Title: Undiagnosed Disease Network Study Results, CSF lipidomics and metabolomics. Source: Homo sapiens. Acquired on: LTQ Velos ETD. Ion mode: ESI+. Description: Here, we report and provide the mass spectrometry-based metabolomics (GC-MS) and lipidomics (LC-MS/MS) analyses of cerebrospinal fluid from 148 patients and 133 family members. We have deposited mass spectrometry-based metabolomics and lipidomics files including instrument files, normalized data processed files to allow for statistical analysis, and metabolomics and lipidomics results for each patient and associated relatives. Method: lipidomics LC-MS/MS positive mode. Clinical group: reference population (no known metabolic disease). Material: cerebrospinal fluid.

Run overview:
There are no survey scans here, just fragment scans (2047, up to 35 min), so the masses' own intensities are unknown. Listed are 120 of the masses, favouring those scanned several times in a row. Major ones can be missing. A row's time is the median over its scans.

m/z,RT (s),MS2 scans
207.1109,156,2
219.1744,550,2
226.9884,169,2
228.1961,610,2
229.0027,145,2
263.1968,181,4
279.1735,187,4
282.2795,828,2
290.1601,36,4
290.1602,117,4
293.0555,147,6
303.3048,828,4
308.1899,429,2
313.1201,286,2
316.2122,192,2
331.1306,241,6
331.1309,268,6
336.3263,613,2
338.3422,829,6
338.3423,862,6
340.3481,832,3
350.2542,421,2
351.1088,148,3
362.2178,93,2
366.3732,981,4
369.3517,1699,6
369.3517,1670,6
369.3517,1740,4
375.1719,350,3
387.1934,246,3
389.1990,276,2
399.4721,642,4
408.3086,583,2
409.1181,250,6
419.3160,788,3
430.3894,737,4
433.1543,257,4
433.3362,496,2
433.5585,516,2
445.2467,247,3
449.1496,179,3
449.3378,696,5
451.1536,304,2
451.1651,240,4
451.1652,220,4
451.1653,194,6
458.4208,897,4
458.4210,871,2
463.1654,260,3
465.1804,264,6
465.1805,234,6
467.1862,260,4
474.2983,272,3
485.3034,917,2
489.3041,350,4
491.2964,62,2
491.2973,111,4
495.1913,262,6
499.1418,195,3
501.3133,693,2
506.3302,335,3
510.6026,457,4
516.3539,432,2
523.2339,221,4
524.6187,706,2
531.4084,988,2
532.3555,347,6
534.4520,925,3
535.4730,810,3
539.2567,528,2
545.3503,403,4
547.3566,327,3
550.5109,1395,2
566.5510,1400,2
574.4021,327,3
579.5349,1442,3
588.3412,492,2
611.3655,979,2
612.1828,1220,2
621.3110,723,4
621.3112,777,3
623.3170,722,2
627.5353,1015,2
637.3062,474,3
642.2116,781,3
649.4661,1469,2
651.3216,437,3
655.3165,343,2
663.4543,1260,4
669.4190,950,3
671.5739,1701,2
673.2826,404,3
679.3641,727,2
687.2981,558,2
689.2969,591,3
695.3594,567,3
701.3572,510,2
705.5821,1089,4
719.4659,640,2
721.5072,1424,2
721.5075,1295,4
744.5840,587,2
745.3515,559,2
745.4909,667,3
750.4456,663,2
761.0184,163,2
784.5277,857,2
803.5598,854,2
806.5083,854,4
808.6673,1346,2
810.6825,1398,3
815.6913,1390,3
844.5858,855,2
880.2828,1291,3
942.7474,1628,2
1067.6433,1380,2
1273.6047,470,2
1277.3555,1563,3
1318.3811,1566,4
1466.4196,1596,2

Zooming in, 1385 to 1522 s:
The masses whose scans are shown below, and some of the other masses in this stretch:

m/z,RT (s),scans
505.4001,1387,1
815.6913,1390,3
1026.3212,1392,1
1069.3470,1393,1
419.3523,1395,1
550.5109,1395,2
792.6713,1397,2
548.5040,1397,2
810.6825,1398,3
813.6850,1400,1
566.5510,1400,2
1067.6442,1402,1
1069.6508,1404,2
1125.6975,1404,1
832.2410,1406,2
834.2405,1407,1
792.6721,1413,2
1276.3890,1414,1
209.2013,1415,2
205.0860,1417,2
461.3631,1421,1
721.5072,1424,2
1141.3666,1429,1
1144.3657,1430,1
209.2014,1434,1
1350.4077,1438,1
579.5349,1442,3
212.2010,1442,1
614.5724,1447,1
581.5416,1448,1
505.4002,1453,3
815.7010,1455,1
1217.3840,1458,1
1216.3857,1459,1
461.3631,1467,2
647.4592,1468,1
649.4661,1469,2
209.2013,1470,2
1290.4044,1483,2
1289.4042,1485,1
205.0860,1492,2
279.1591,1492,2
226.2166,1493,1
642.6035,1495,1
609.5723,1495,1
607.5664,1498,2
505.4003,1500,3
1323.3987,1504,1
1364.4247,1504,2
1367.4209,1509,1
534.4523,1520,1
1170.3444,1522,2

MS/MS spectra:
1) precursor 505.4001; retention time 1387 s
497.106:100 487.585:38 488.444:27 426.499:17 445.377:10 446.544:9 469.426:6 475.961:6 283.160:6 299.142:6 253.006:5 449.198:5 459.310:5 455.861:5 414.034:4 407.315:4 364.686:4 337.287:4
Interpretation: Tentative composition C30H53N2O4+. A better scan would help confirm this. Some main peaks are unassigned, so the spectrum may be mixed.

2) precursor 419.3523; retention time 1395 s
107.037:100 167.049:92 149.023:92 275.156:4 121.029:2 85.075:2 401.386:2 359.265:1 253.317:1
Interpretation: Tentative composition C27H47O3+. A better scan would help confirm this.

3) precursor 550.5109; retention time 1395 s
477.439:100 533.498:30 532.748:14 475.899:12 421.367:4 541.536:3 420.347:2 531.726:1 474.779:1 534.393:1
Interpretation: Tentative composition C35H66NO3+. The selected precursor is its M+2 isotope peak.

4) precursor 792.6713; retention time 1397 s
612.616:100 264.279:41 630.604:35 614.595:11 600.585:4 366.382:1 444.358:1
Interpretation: Tentative composition C48H90NO7+. A better scan would help confirm this.

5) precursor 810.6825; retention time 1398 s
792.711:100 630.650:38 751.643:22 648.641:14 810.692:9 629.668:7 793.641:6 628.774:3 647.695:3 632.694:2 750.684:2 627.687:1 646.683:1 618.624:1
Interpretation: Tentative composition C48H92NO8+. Some main peaks are unassigned, so the spectrum may be mixed.

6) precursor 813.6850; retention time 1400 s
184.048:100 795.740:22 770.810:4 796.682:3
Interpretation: Tentative composition C47H94N2O6P+. A better scan would help confirm this.

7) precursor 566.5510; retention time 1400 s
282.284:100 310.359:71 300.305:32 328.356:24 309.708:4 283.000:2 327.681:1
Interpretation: Tentative composition C36H72NO3+.

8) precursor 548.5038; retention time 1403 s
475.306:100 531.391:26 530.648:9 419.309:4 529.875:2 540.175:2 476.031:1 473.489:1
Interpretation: Composition C35H66NO3+; not identified further. A better scan would help confirm this. Some main peaks are unassigned, so the spectrum may be mixed.

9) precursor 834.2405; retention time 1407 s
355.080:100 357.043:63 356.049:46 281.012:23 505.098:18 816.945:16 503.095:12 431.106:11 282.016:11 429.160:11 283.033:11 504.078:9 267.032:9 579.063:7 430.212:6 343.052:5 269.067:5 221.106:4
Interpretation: Reads as siloxane background ion. A better scan would help confirm this. Estimated probability 0.93.

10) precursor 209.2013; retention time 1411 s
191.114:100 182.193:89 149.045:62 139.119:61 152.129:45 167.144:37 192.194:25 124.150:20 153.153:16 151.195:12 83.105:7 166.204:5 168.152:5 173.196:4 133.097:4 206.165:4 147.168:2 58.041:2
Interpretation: Composition C13H25N2+; not identified further. A better scan would help confirm this. Some main peaks are unassigned, so the spectrum may be mixed.

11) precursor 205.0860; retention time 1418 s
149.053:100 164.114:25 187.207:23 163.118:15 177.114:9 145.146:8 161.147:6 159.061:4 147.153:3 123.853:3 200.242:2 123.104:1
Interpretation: Tentative composition C12H13O3+. A better scan would help confirm this. Some main peaks are unassigned, so the spectrum may be mixed.

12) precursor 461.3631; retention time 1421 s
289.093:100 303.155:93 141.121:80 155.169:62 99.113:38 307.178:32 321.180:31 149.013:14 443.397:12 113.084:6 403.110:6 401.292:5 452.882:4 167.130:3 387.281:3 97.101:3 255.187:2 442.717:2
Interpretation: Composition C29H49O4+; not identified further. A better scan would help confirm this. Some main peaks are unassigned, so the spectrum may be mixed.

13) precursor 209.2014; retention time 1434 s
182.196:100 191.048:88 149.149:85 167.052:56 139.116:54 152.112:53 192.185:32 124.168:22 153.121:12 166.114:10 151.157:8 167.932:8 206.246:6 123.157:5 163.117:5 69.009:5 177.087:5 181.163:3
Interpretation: Composition C13H25N2+; not identified further. A better scan would help confirm this. Some main peaks are unassigned, so the spectrum may be mixed.

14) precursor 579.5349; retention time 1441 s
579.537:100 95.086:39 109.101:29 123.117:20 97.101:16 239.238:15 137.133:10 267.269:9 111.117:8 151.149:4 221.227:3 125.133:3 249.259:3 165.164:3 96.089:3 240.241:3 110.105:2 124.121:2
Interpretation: Tentative composition C37H71O4+.
Peak assignments:
  579.537: C37H71O4+ precursor
  267.269: C18H35O+
  249.259: C18H33+
  239.238: C16H31O+
  221.227: C16H29+
  165.164: C12H21+
  151.149: C11H19+
  137.133: C10H17+
  125.133: C9H17+
  123.117: C9H15+
  111.117: C8H15+
  109.101: C8H13+
  97.101: C7H13+
  95.086: C7H11+

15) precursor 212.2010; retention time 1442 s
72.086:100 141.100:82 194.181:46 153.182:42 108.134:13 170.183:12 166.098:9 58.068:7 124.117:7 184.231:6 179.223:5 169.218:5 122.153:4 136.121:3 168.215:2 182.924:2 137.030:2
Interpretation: Tentative composition C13H26NO+. A better scan would help confirm this. Some main peaks are unassigned, so the spectrum may be mixed.

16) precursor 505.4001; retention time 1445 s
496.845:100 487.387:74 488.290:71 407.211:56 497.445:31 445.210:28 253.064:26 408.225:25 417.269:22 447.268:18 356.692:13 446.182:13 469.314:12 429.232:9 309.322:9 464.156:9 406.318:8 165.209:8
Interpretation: Tentative composition C30H53N2O4+. A better scan would help confirm this.

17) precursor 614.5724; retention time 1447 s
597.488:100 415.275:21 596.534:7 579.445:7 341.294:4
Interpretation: Tentative composition C37H76NO5+.

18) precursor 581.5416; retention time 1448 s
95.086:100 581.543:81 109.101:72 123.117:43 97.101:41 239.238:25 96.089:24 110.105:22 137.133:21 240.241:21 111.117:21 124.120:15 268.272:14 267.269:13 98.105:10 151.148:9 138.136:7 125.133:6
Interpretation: By mass alone: 151.148 C11H19+, 137.133 C10H17+, 125.133 C9H17+, 123.117 C9H15+, 111.117 C8H15+, 109.101 C8H13+, 97.101 C7H13+, 95.086 C7H11+. Ranked ion formulas (unconfirmed): C39H69N2O+, score 0.15.

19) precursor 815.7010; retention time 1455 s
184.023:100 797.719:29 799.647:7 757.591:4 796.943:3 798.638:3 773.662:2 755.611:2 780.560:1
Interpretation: Tentative composition C47H96N2O6P+.

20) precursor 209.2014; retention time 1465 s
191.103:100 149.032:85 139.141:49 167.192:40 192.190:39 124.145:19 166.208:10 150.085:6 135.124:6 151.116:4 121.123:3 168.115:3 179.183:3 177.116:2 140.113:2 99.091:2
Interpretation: Tentative composition C13H25N2+. A better scan would help confirm this.

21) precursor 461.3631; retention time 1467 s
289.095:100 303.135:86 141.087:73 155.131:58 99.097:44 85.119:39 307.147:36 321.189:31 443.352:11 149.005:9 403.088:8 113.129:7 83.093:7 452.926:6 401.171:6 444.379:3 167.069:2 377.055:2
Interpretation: Composition C29H49O4+; not identified further. A better scan would help confirm this. Some main peaks are unassigned, so the spectrum may be mixed.

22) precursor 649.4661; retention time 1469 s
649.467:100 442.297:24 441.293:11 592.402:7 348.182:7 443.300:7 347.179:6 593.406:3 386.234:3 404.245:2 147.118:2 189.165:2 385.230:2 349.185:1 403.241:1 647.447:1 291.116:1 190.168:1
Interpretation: Composition C42H64O3P+; not identified further. The selected precursor is its M+2 isotope peak.

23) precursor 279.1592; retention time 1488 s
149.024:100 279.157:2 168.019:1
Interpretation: C16H23O4+; most likely C16H22O4 as [M+H]+. No structure assigned. Estimated probability 0.85. Class: Benzene and substituted derivatives. A better scan would help confirm this.
Peak assignments:
  279.157: C16H23O4+ precursor
  149.024: C8H5O3+ (C8H18O lost)

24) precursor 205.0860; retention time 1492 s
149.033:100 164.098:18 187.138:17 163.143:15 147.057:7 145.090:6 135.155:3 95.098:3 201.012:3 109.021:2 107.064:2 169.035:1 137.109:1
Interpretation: Tentative composition C12H13O3+. A better scan would help confirm this. Some main peaks are unassigned, so the spectrum may be mixed.

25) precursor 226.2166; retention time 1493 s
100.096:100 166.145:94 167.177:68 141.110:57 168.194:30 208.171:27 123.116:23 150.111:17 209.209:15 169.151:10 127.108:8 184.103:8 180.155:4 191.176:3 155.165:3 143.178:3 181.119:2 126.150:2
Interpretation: Tentative composition C14H28NO+. A better scan would help confirm this. Some main peaks are unassigned, so the spectrum may be mixed.

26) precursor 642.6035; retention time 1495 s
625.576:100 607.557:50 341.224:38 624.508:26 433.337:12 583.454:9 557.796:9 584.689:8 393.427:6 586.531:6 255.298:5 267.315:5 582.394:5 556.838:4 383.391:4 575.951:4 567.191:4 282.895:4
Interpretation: C39H80NO5+; most likely C39H76O5 as [M+NH4]+. No structure assigned.

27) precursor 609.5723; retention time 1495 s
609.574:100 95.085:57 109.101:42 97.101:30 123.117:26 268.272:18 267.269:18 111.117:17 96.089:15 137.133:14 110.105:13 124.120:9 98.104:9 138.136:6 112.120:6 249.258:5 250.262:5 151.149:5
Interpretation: Tentative composition C39H75O4+. The selected precursor is its M+2 isotope peak. Estimated probability 0.69.

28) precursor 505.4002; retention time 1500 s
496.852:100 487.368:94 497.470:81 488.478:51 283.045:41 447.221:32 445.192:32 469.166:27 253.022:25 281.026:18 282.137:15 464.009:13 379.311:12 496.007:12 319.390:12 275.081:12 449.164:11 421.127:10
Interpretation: Tentative composition C30H53N2O4+. A better scan would help confirm this.

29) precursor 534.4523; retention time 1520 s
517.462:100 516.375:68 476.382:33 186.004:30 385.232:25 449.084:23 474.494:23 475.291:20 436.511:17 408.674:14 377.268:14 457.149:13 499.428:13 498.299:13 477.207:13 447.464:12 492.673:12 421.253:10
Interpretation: Tentative composition C33H60NO4+. A better scan would help confirm this.

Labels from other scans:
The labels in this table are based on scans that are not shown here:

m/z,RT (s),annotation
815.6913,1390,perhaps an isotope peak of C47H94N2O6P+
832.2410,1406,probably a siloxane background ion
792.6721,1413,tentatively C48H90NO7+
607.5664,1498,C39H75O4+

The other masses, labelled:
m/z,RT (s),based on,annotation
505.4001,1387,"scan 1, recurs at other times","tentatively C30H53N2O4+ (the spectrum may be mixed) (perhaps background, or a peak's tail)"
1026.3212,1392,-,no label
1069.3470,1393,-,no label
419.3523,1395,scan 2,tentatively C27H47O3+
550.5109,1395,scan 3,perhaps an isotope peak of C35H66NO3+
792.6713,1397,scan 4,tentatively C48H90NO7+
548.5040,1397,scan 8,probably C35H66NO3+ (the spectrum may be mixed)
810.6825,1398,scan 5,tentatively C48H92NO8+ (the spectrum may be mixed)
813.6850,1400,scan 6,tentatively C47H94N2O6P+
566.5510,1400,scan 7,tentatively C36H72NO3+
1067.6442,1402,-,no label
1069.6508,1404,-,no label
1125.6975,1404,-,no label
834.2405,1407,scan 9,probably a siloxane background ion
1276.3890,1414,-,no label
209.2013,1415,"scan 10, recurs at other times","probably C13H25N2+ (the spectrum may be mixed) (perhaps background, or a peak's tail)"
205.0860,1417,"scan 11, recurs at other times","tentatively C12H13O3+ (the spectrum may be mixed) (perhaps background, or a peak's tail)"
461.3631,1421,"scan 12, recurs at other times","probably C29H49O4+ (the spectrum may be mixed) (perhaps background, or a peak's tail)"
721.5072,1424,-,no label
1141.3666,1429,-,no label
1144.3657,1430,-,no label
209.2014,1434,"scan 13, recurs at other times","probably C13H25N2+ (the spectrum may be mixed) (perhaps background, or a peak's tail)"
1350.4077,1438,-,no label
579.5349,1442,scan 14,tentatively C37H71O4+
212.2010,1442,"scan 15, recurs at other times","tentatively C13H26NO+ (the spectrum may be mixed) (perhaps background, or a peak's tail)"
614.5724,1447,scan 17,tentatively C37H76NO5+
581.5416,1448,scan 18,no label
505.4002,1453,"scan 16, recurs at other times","tentatively C30H53N2O4+ (perhaps background, or a peak's tail)"
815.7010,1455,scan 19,tentatively C47H96N2O6P+
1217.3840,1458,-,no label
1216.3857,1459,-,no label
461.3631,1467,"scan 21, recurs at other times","probably C29H49O4+ (the spectrum may be mixed) (perhaps background, or a peak's tail)"
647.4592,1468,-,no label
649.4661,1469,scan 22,perhaps an isotope peak of C42H64O3P+
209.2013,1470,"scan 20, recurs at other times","tentatively C13H25N2+ (perhaps background, or a peak's tail)"
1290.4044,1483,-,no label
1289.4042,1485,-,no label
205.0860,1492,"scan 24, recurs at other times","tentatively C12H13O3+ (the spectrum may be mixed) (perhaps background, or a peak's tail)"
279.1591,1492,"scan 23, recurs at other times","probably C16H22O4 [M+H]+ (perhaps background, or a peak's tail)"
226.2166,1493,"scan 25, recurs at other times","tentatively C14H28NO+ (the spectrum may be mixed) (perhaps background, or a peak's tail)"
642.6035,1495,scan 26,probably C39H76O5 [M+NH4]+
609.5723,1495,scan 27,perhaps an isotope peak of C39H75O4+
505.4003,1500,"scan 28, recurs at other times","tentatively C30H53N2O4+ (perhaps background, or a peak's tail)"
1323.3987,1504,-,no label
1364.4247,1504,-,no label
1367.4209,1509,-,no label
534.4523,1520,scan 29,tentatively C33H60NO4+
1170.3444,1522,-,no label